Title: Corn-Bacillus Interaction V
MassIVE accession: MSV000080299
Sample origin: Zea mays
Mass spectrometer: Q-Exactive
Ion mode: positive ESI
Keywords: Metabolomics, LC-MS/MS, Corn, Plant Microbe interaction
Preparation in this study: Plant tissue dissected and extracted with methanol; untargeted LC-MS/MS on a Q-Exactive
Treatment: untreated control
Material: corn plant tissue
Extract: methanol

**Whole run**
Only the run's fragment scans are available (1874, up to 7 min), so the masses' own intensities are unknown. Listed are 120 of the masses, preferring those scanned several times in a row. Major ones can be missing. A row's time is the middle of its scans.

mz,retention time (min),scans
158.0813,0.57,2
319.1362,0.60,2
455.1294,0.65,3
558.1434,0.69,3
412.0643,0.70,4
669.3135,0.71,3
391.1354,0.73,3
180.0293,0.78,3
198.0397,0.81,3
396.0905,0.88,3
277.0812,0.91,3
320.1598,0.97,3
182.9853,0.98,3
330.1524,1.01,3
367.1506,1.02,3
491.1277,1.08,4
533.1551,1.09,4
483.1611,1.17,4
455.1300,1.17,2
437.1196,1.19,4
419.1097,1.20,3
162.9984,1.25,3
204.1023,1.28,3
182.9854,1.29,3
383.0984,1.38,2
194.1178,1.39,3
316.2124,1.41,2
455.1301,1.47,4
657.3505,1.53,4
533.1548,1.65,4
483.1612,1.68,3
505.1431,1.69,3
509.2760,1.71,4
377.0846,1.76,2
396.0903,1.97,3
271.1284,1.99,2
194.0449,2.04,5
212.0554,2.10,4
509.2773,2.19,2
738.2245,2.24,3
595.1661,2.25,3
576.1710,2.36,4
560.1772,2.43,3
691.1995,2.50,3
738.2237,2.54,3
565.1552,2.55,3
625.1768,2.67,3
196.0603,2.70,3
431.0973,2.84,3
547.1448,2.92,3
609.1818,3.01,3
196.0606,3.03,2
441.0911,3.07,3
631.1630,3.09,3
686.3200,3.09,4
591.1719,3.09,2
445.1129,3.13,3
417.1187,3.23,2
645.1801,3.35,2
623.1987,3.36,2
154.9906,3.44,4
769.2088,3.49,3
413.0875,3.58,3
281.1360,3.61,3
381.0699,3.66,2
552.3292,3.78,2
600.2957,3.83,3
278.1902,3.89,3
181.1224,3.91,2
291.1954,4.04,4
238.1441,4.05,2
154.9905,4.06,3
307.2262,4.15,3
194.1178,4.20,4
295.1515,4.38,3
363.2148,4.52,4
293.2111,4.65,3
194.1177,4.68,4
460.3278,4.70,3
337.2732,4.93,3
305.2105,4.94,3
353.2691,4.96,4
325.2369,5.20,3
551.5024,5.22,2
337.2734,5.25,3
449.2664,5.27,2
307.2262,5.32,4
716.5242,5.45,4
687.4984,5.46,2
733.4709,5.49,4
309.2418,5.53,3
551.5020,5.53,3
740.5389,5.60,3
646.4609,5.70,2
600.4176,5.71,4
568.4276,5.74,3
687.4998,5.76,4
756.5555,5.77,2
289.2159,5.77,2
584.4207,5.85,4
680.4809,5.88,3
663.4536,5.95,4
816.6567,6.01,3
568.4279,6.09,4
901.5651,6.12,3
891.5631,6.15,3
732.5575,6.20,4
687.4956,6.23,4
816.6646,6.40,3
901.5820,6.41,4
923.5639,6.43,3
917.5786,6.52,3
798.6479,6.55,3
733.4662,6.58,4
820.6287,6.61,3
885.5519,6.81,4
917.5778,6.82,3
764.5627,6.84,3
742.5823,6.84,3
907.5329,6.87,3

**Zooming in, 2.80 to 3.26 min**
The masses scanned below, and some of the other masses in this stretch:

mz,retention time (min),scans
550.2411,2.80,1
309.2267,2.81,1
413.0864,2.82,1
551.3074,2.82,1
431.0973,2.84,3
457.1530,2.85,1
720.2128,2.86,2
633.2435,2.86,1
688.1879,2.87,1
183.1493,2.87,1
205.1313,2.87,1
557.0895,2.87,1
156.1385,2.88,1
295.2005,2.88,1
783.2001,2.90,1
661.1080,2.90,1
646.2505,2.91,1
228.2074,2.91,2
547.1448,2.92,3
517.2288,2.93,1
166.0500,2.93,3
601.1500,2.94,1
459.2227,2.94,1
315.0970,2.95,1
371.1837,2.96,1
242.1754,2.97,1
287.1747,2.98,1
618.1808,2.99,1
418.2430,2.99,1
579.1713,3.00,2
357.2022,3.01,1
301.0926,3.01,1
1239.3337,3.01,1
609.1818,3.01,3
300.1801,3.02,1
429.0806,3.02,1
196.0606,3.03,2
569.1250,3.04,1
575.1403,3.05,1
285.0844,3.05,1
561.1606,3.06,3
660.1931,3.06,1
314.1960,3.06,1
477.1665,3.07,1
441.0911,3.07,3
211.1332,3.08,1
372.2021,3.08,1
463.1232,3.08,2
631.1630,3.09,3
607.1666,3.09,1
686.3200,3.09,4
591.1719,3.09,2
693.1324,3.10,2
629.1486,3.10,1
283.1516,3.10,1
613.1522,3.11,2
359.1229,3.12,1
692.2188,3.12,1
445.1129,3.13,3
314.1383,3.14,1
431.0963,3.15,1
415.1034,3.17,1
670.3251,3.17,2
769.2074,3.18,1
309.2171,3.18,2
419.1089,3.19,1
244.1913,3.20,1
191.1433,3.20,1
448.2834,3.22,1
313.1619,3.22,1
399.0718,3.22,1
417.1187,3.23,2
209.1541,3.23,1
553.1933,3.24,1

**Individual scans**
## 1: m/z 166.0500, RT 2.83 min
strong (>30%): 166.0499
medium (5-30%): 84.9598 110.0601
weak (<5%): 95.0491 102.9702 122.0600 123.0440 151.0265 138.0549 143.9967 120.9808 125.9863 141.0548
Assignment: Likely calcium adduct ion: CaC2H12N3O3+.

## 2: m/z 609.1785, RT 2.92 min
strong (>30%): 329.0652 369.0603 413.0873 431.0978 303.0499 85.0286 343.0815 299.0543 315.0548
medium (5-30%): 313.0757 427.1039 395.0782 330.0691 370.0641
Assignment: Likely formula C28H32O15 ([M+H]+, ion C28H33O15+). Likely class: Flavonoids.
Fragment ions:
- 85.0286 = C4H5O2+
- 299.0543 = C16H11O6+
- 303.0499 = C15H11O7+
- 313.0757 = C10H17O11+
- 315.0548 = C9H15O12+
- 329.0652 = C17H13O7+
- 343.0815 = C18H15O7+
- 369.0603 = C19H13O8+
- 413.0873 = C21H17O9+
- 427.1039 = C22H19O9+
- 431.0978 = C21H19O10+

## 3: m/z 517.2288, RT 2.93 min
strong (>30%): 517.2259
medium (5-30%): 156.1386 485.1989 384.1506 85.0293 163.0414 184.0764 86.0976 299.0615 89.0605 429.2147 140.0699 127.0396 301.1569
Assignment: Low-mass fragments fit 127.0396 C6H7O3+, 89.0605 C4H9O2+, 85.0293 C4H5O2+. Commonly read as 89.0605 (polyethylene glycol unit), though other structures fit. Formula: undetermined. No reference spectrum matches.

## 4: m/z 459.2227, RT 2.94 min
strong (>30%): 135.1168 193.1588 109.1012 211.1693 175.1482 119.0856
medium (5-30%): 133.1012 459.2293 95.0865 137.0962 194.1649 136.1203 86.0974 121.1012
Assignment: Neutral losses: C12H20O10 to 135.1168. Low-mass fragments fit 135.1168 C10H15+, 133.1012 C10H13+, 121.1012 C9H13+, 119.0856 C9H11+, 109.1012 C8H13+, 95.0865 C7H11+, 86.0974 C5H12N+. Candidate ion formulas, none certain: C23H31N4O6+ 0.08. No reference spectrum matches.

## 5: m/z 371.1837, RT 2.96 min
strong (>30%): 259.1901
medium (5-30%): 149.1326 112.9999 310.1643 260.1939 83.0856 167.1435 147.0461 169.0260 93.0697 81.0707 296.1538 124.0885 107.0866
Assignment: Low-mass fragments fit 167.1435 C11H19O+, 149.1326 C11H17+, 107.0866 C8H11+, 93.0697 C7H9+, 83.0856 C6H11+, 81.0707 C6H9+. Formula: undetermined. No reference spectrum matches.

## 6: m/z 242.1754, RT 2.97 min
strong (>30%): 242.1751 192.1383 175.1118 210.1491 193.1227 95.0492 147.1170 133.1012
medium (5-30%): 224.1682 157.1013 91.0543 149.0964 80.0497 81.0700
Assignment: Likely formula C13H23NO3 ([M+H]+, ion C13H24NO3+).
Fragment ions:
- 80.0497 = C5H6N+
- 81.0700 = C6H9+
- 91.0543 = C7H7+
- 95.0492 = C6H7O+
- 133.1012 = C10H13+
- 147.1170 = C11H15+
- 149.0964 = C10H13O+
- 157.1013 = C12H13+
- 175.1118 = C12H15O+
- 192.1383 = C12H18NO+
- 193.1227 = C12H17O2+
- 210.1491 = C12H20NO2+
- 242.1751 = C13H24NO3+ (precursor)

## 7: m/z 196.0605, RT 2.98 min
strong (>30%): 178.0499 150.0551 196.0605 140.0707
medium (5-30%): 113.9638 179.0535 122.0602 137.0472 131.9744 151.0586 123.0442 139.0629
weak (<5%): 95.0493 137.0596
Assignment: Likely formula C9H9NO4 ([M+H]+, ion C9H10NO4+).
Possible structures for C9H9NO4 [M+H]+ (probability):
- 2-Hydroxy-7-methoxy-2H-1,4-benzoxazin-3(4H)-one, COc1ccc2c(c1)OC(O)C(=O)N2 0.42
- none of these 0.58
Fragment ions:
- 95.0493 = C6H7O+
- 122.0602 = C7H8NO+
- 123.0442 = C7H7O2+
- 140.0707 = C7H10NO2+
- 150.0551 = C8H8NO2+
- 178.0499 = C9H8NO3+
- 196.0605 = C9H10NO4+ (precursor)

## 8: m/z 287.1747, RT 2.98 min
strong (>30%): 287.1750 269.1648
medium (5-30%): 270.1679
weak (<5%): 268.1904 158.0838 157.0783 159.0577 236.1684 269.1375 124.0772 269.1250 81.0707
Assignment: Ion formula probably C17H23N2O2+.
Fragment ions:
- 158.0838 = C10H10N2+•
- 269.1648 = C17H21N2O+
- 287.1750 = C17H23N2O2+ (precursor)

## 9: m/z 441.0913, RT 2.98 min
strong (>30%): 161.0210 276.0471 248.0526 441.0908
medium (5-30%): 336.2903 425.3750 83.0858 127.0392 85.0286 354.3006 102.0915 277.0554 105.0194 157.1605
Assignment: Low-mass fragments fit 85.0286 C4H5O2+, 83.0858 C6H11+. Formula: undetermined. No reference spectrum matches.

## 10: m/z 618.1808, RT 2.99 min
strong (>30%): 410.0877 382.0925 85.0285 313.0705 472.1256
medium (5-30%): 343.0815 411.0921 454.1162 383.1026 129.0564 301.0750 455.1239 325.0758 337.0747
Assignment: Likely formula C29H31NO14 ([M+H]+, ion C29H32NO14+). Likely class: Flavonoids.
Fragment ions:
- 85.0285 = C4H5O2+
- 129.0564 = C9H7N+•
- 301.0750 = C9H17O11+
- 313.0705 = C17H13O6+
- 325.0758 = C11H17O11+
- 337.0747 = C12H17O11+
- 343.0815 = C18H15O7+
- 382.0925 = C20H16NO7+
- 383.1026 = C20H17NO7+•
- 410.0877 = C21H16NO8+
- 454.1162 = C23H20NO9+
- 472.1256 = C23H22NO10+

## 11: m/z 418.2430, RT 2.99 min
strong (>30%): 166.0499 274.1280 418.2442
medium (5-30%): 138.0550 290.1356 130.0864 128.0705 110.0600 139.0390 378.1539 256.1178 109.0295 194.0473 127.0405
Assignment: Ion formula probably C20H36NO8+. The call may need more than this one scan.
Fragment ions:
- 139.0390 = C7H7O3+
- 166.0499 = C8H8NO3+
- 256.1178 = C12H18NO5+
- 274.1280 = C12H20NO6+
- 418.2442 = C20H36NO8+ (precursor)

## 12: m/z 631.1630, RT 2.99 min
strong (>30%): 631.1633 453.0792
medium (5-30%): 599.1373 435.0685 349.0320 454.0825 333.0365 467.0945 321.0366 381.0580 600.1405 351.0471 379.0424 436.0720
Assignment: Elutes with scan 2, and together they fit one molecule, C28H32O15, as [M+H]+ there and [M+Na]+ here. Tentatively COc1cc2oc(-c3ccc(O)c(O)c3)cc(=O)c2c(O)c1C1OC(CO)C(O)C(O)C1OC1OC(C)C(O)C(O)C1O or a related isomer (C28H32O15, [M+Na]+).
Fragment ions:
- 321.0366 = C16H10NaO6+
- 333.0365 = C17H10NaO6+
- 349.0320 = C17H10NaO7+
- 351.0471 = C17H12NaO7+
- 379.0424 = C18H12NaO8+
- 381.0580 = C18H14NaO8+
- 435.0685 = C21H16NaO9+
- 453.0792 = C21H18NaO10+
- 467.0945 = C22H20NaO10+
- 599.1373 = C27H28NaO14+
- 631.1633 = C28H32NaO15+ (precursor)

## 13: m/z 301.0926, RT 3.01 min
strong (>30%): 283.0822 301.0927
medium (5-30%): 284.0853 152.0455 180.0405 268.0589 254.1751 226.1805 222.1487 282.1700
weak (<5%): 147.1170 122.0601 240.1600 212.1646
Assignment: Ion formula probably C14H13N4O4+.
Fragment ions:
- 122.0601 = C7H8NO+
- 152.0455 = C6H6N3O2+
- 180.0405 = C7H6N3O3+
- 268.0589 = C13H8N4O3+•
- 283.0822 = C14H11N4O3+
- 301.0927 = C14H13N4O4+ (precursor)

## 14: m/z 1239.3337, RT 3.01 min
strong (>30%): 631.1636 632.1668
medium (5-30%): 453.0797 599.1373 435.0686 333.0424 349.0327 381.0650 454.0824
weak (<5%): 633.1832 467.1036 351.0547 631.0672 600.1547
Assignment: Elutes with scan 12, and the two masses fit one molecule, C28H32O15, as [M+Na]+ there and [2M+Na]+ here. The ion is then C56H64NaO30+.

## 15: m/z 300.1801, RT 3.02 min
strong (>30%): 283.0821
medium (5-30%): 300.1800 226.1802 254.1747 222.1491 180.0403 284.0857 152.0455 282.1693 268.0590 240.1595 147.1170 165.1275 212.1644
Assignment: Ion formula probably C15H26NO5+. Much of the strong signal is not assigned to this ion.

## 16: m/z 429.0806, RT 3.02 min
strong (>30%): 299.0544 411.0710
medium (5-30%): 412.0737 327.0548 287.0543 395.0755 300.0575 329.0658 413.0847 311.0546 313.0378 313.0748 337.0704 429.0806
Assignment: Likely formula C21H16O10 ([M+H]+, ion C21H17O10+). Likely class: Flavonoids.
Fragment ions:
- 287.0543 = C15H11O6+
- 299.0544 = C16H11O6+
- 311.0546 = C17H11O6+
- 329.0658 = C17H13O7+
- 337.0704 = C19H13O6+
- 411.0710 = C21H15O9+
- 429.0806 = C21H17O10+ (precursor)

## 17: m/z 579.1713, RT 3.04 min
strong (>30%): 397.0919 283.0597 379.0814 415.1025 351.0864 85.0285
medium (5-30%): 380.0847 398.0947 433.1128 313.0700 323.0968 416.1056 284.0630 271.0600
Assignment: [M+H]+ of C27H30O14; probably isovitexin 2''-O-rhamnoside, CC1OC(OC2C(c3c(O)cc4oc(-c5ccc(O)cc5)cc(=O)c4c3O)OC(CO)C(O)C2O)C(O)C(O)C1O or a near isomer.
Fragment ions:
- 85.0285 = C4H5O2+
- 271.0600 = C15H11O5+
- 283.0597 = C16H11O5+
- 313.0700 = C17H13O6+
- 323.0968 = C12H19O10+
- 351.0864 = C20H15O6+
- 397.0919 = C21H17O8+
- 415.1025 = C21H19O9+
- 433.1128 = C21H21O10+

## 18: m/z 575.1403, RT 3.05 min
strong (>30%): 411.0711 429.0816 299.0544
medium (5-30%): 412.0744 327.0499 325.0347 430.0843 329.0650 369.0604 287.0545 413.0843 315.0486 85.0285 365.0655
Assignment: Likely formula C27H26O14 ([M+H]+, ion C27H27O14+). Likely class: Flavonoids.
Fragment ions:
- 85.0285 = C4H5O2+
- 287.0545 = C15H11O6+
- 299.0544 = C16H11O6+
- 315.0486 = C16H11O7+
- 325.0347 = C17H9O7+
- 327.0499 = C17H11O7+
- 329.0650 = C17H13O7+
- 365.0655 = C20H13O7+
- 369.0604 = C19H13O8+
- 411.0711 = C21H15O9+
- 413.0843 = C21H17O9+
- 429.0816 = C21H17O10+

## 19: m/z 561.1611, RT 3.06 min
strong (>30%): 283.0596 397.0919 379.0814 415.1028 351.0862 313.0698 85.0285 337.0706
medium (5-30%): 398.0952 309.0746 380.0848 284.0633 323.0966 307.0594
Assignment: Appears at about the same time as scan 17, and together they fit one molecule, C27H30O14, as [M+H]+ there and [M+H-H2O]+ here. Going by this scan only: [M+H]+ of C27H28O13: cassiaoccidentalin A, CC1OC(c2c(O)cc3oc(-c4ccc(O)cc4)cc(=O)c3c2O)C(OC2OC(C)C(O)C(O)C2O)C(=O)C1O, or an isomer much like it. Likely class: Flavonoids.
Possible structures for C27H28O13 [M+H]+ (probability):
- cassiaoccidentalin A, CC1OC(c2c(O)cc3oc(-c4ccc(O)cc4)cc(=O)c3c2O)C(OC2OC(C)C(O)C(O)C2O)C(=O)C1O 0.17
- CC1OC(c2c(O)cc(O)c3c(=O)cc(-c4ccc(O)cc4)oc23)C(OC2OC(C)C(O)C(O)C2O)C(=O)C1O 0.04
- none of these 0.79
Fragment ions:
- 85.0285 = C4H5O2+
- 283.0596 = C16H11O5+
- 307.0594 = C18H11O5+
- 309.0746 = C18H13O5+
- 313.0698 = C17H13O6+
- 323.0966 = C12H19O10+
- 337.0706 = C19H13O6+
- 351.0862 = C20H15O6+
- 379.0814 = C21H15O7+
- 397.0919 = C21H17O8+
- 415.1028 = C21H19O9+

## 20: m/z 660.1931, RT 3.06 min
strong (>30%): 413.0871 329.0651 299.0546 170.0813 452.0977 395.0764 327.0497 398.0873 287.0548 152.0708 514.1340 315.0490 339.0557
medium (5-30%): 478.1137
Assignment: Ion formula probably C31H34NO15+. Another ion of the same compound would help confirm this.
Fragment ions:
- 152.0708 = C8H10NO2+
- 170.0813 = C8H12NO3+
- 287.0548 = C15H11O6+
- 299.0546 = C16H11O6+
- 315.0490 = C16H11O7+
- 327.0497 = C17H11O7+
- 329.0651 = C17H13O7+
- 339.0557 = C11H15O12+
- 395.0764 = C21H15O8+
- 398.0873 = C20H16NO8+
- 413.0871 = C21H17O9+
- 452.0977 = C23H18NO9+
- 478.1137 = C25H20NO9+
- 514.1340 = C25H24NO11+

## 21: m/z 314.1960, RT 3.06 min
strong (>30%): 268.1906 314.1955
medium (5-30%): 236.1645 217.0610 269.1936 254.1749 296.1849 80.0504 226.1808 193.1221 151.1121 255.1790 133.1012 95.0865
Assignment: Ion formula probably C16H28NO5+.
Fragment ions:
- 80.0504 = C5H6N+
- 95.0865 = C7H11+
- 133.1012 = C10H13+
- 151.1121 = C10H15O+
- 193.1221 = C12H17O2+
- 226.1808 = C13H24NO2+
- 236.1645 = C14H22NO2+
- 254.1749 = C14H24NO3+
- 268.1906 = C15H26NO3+
- 296.1849 = C16H26NO4+
- 314.1955 = C16H28NO5+ (precursor)

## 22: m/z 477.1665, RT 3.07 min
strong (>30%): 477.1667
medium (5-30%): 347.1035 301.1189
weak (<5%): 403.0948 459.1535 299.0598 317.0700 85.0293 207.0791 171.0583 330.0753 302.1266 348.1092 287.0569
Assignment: Ion formula probably C21H30N2NaO7S+.
Possible structures for C21H30N2O7S [M+Na]+ (probability):
- COc1cc(C=CC(=O)SCCNC(=O)CCNC(=O)C(O)C(C)(C)CO)ccc1O (in silico) 0.11
- none of these 0.89
Fragment ions:
- 85.0293 = C4H5O2+
- 171.0583 = C7H11N2OS+
- 299.0598 = C13H15O6S+
- 302.1266 = C10H24NO7S+
- 317.0700 = C13H17O7S+
- 347.1035 = C15H20N2NaO4S+
- 403.0948 = C17H20N2NaO6S+
- 459.1535 = C21H28N2NaO6S+
- 477.1667 = C21H30N2NaO7S+ (precursor)

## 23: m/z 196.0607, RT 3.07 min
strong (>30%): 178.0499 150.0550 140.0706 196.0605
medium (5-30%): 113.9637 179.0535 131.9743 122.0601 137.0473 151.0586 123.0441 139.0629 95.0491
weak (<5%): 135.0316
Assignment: The ion is C9H10NO4+.
Fragment ions:
- 95.0491 = C6H7O+
- 122.0601 = C7H8NO+
- 123.0441 = C7H7O2+
- 140.0706 = C7H10NO2+
- 150.0550 = C8H8NO2+
- 178.0499 = C9H8NO3+
- 196.0605 = C9H10NO4+ (precursor)

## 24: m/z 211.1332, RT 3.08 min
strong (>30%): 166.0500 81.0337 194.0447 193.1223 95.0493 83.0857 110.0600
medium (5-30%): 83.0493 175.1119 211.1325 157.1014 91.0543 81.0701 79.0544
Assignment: The ion is C12H19O3+.
Fragment ions:
- 79.0544 = C6H7+
- 81.0337 = C5H5O+
- 81.0701 = C6H9+
- 83.0493 = C5H7O+
- 83.0857 = C6H11+
- 91.0543 = C7H7+
- 95.0493 = C6H7O+
- 157.1014 = C12H13+
- 175.1119 = C12H15O+
- 193.1223 = C12H17O2+
- 211.1325 = C12H19O3+ (precursor)

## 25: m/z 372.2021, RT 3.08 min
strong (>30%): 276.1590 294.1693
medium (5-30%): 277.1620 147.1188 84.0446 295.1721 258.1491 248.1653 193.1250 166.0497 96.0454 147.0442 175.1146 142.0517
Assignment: Ion formula probably C18H30NO7+.
Fragment ions:
- 84.0446 = C4H6NO+
- 96.0454 = C5H6NO+
- 147.0442 = C9H7O2+
- 166.0497 = C8H8NO3+
- 248.1653 = C15H22NO2+
- 258.1491 = C16H20NO2+
- 276.1590 = C16H22NO3+
- 294.1693 = C16H24NO4+

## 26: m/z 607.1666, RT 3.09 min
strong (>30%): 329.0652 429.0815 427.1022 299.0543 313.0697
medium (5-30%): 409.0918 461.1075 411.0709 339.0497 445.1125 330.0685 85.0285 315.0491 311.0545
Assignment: Likely formula C28H30O15 ([M+H]+, ion C28H31O15+).
Fragment ions:
- 85.0285 = C4H5O2+
- 299.0543 = C16H11O6+
- 311.0545 = C17H11O6+
- 313.0697 = C17H13O6+
- 315.0491 = C16H11O7+
- 329.0652 = C17H13O7+
- 339.0497 = C18H11O7+
- 409.0918 = C22H17O8+
- 411.0709 = C21H15O9+
- 427.1022 = C22H19O9+
- 429.0815 = C21H17O10+
- 445.1125 = C22H21O10+
- 461.1075 = C22H21O11+

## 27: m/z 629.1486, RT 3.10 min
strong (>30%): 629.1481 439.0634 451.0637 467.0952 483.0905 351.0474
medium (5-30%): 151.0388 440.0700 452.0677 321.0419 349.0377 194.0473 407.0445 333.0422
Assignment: Appears at about the same time as scan 26, and together they fit one molecule, C28H30O15, as [M+H]+ there and [M+Na]+ here. The ion is then C28H30NaO15+.
Fragment ions:
- 151.0388 = C8H7O3+
- 321.0419 = C9H14NaO11+
- 333.0422 = C10H14NaO11+
- 349.0377 = C10H14NaO12+
- 351.0474 = C17H12NaO7+
- 440.0700 = C20H17NaO10+•
- 451.0637 = C21H16NaO10+
- 467.0952 = C22H20NaO10+
- 483.0905 = C22H20NaO11+
- 629.1481 = C28H30NaO15+ (precursor)

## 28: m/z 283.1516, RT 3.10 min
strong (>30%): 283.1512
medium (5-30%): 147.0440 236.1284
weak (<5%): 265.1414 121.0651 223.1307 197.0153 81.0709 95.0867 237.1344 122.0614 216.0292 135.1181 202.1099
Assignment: Ion formula probably C13H24NaO5+. A better scan would help confirm this.

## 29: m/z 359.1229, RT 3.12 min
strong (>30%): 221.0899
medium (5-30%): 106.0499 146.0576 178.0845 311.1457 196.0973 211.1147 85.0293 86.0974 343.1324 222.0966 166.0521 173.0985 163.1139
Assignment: Low-mass fragments fit 106.0499 C3H8NO3+, 86.0974 C5H12N+, 85.0293 C4H5O2+. Formula: undetermined. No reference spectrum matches.

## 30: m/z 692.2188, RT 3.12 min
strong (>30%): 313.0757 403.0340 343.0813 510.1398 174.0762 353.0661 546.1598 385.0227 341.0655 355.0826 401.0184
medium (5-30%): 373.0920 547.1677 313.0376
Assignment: Likely formula C32H37NO16 ([M+H]+, ion C32H38NO16+).
Fragment ions:
- 174.0762 = C7H12NO4+
- 313.0757 = C10H17O11+
- 341.0655 = C18H13O7+
- 343.0813 = C18H15O7+
- 353.0661 = C19H13O7+
- 355.0826 = C19H15O7+
- 373.0920 = C19H17O8+
- 385.0227 = C11H13O15+
- 401.0184 = C11H13O16+
- 403.0340 = C11H15O16+
- 510.1398 = C26H24NO10+
- 546.1598 = C26H28NO12+
- 547.1677 = C23H31O15+

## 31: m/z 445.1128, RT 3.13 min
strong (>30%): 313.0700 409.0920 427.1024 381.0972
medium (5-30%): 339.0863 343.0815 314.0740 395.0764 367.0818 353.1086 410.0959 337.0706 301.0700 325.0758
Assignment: Likely formula C22H20O10 ([M+H]+, ion C22H21O10+). Likely class: Flavonoids.
Fragment ions:
- 301.0700 = C16H13O6+
- 313.0700 = C17H13O6+
- 337.0706 = C19H13O6+
- 339.0863 = C19H15O6+
- 343.0815 = C18H15O7+
- 367.0818 = C20H15O7+
- 381.0972 = C21H17O7+
- 395.0764 = C21H15O8+
- 409.0920 = C22H17O8+
- 427.1024 = C22H19O9+

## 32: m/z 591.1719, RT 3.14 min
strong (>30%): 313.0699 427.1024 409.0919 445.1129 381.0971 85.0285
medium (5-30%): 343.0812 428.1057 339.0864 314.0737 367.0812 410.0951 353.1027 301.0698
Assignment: Level 3: related to the [M+H]+ ion of Cassiaoccidentalin A, CC1OC(c2c(O)cc3oc(-c4ccc(O)cc4)cc(=O)c3c2O)C(OC2OC(C)C(O)C(O)C2O)C(=O)C1O, with +CH2O (+30.0106 Da). 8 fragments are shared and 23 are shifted. Formula C28H30O14, [M+H]+. The link is tentative.
Fragment ions:
- 85.0285 = C4H5O2+
- 301.0698 = C16H13O6+
- 313.0699 = C17H13O6+
- 339.0864 = C19H15O6+
- 343.0812 = C18H15O7+
- 353.1027 = C20H17O6+
- 367.0812 = C20H15O7+
- 381.0971 = C21H17O7+
- 409.0919 = C22H17O8+
- 427.1024 = C22H19O9+
- 445.1129 = C22H21O10+

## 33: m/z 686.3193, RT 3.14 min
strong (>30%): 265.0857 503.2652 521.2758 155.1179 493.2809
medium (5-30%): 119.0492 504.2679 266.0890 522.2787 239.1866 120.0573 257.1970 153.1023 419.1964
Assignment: Formula: undetermined. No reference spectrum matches.

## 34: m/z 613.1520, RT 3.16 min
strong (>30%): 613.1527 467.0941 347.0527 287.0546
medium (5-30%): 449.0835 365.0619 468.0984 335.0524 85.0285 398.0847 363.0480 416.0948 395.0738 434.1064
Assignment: Comes out with scan 32, and together they fit one molecule, C28H30O14, as [M+H]+ there and [M+Na]+ here. That would make the ion C28H30NaO14+.
Fragment ions:
- 85.0285 = C4H5O2+
- 335.0524 = C17H12NaO6+
- 347.0527 = C18H12NaO6+
- 365.0619 = C18H14NaO7+
- 434.1064 = C17H22O13+•
- 449.0835 = C22H18NaO9+
- 467.0941 = C22H20NaO10+
- 613.1527 = C28H30NaO14+ (precursor)

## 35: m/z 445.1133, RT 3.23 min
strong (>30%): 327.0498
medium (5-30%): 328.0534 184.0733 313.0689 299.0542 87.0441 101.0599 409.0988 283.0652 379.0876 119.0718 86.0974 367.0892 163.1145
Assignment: The ion is C22H21O10+. Another ion of the same compound would help confirm this.
Fragment ions:
- 87.0441 = C4H7O2+
- 101.0599 = C5H9O2+
- 299.0542 = C16H11O6+
- 313.0689 = C17H13O6+
- 327.0498 = C17H11O7+

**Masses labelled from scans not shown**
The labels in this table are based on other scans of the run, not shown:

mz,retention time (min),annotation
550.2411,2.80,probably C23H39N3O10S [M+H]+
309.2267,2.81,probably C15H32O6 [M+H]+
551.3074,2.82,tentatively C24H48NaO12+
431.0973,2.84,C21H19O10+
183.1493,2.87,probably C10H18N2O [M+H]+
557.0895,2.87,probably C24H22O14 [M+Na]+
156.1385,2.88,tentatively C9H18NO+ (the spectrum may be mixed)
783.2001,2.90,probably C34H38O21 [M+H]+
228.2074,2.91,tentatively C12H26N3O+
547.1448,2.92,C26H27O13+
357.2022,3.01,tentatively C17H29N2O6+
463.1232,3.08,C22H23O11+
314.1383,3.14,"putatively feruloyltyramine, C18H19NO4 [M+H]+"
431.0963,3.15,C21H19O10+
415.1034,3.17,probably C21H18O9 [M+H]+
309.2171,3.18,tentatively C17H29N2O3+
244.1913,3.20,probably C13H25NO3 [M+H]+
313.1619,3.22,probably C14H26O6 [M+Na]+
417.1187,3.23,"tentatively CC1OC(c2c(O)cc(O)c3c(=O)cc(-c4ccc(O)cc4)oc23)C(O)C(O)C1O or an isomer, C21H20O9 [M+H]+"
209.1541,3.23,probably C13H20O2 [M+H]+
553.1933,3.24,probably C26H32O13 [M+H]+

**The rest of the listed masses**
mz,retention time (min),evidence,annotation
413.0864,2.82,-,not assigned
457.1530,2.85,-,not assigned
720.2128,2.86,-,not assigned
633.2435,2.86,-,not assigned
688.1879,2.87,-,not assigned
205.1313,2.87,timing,probably [M+Na]+ of the molecule that gives 183.1493 (C10H18N2O)
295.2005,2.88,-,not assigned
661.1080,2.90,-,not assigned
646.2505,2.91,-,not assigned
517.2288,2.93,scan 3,not assigned
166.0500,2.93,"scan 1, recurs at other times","probably a calcium adduct ion (perhaps background, or a peak's tail)"
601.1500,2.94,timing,probably [M+Na]+ of the molecule that gives 579.1713 (likely isovitexin 2''-O-rhamnoside or an isomer)
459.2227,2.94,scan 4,not assigned
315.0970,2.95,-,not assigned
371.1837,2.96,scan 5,not assigned
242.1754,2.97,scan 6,probably C13H23NO3 [M+H]+
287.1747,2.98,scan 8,tentatively C17H23N2O2+
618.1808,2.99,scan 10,probably C29H31NO14 [M+H]+
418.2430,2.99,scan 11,tentatively C20H36NO8+
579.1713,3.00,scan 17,"likely isovitexin 2''-O-rhamnoside or an isomer, C27H30O14 [M+H]+"
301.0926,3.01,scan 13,tentatively C14H13N4O4+
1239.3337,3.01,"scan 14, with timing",probably [2M+Na]+ of the molecule that gives 631.1630 (C28H32O15)
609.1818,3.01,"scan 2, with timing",probably [M+H]+ of the molecule that gives 631.1630 (C28H32O15)
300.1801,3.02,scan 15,tentatively C15H26NO5+ (the spectrum may be mixed)
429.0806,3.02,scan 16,probably C21H16O10 [M+H]+
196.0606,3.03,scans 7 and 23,probably C9H9NO4 [M+H]+
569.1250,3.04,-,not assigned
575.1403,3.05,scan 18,probably C27H26O14 [M+H]+
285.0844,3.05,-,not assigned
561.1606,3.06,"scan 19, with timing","cassiaoccidentalin A or an isomer, C27H28O13 [M+H]+, though it may just be [M+H-H2O]+ of the molecule that gives 579.1713 (likely isovitexin 2''-O-rhamnoside or an isomer)"
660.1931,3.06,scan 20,tentatively C31H34NO15+
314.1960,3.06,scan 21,tentatively C16H28NO5+
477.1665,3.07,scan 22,tentatively C21H30N2NaO7S+
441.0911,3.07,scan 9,not assigned
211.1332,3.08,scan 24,C12H19O3+
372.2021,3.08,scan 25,tentatively C18H30NO7+
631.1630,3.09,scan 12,"tentatively COc1cc2oc(-c3ccc(O)c(O)c3)cc(=O)c2c(O)c1C1OC(CO)C(O)C(O)C1OC1OC(C)C(O)C(O)C1O or an isomer, C28H32O15 [M+Na]+"
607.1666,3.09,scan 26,probably C28H30O15 [M+H]+
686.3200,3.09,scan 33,not assigned
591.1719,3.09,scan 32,probably C28H30O14 [M+H]+
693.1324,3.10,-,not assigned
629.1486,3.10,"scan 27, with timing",probably [M+Na]+ of the molecule that gives 607.1666 (C28H30O15)
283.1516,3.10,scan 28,tentatively C13H24NaO5+
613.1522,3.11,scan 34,probably C28H30O14 [M+Na]+
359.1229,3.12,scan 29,not assigned
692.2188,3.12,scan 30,probably C32H37NO16 [M+H]+
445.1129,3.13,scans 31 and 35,probably C22H20O10 [M+H]+
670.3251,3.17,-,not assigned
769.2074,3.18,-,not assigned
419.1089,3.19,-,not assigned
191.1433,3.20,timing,probably [M+H-H2O]+ of the molecule that gives 209.1541 (C13H20O2)
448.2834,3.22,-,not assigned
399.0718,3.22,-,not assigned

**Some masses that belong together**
- At 2.87 min, 2 masses probably come from one molecule, C10H18N2O: 183.1493 [M+H]+ and 205.1313 [M+Na]+.
- At 3.00 min, 2 masses probably come from one molecule, likely isovitexin 2''-O-rhamnoside or an isomer (C27H30O14): 579.1713 [M+H]+ and 601.1500 [M+Na]+.
- At 3.09 min, 3 masses probably come from one molecule, tentatively COc1cc2oc(-c3ccc(O)c(O)c3)cc(=O)c2c(O)c1C1OC(CO)C(O)C(O)C1OC1OC(C)C(O)C(O)C1O or an isomer (C28H32O15): 631.1630 [M+Na]+, 609.1818 [M+H]+ and 1239.3337 [2M+Na]+.
- At 3.09 min, 2 masses probably come from one molecule, C28H30O15: 607.1666 [M+H]+ and 629.1486 [M+Na]+.
- At 3.23 min, 2 masses probably come from one molecule, C13H20O2: 209.1541 [M+H]+ and 191.1433 [M+H-H2O]+.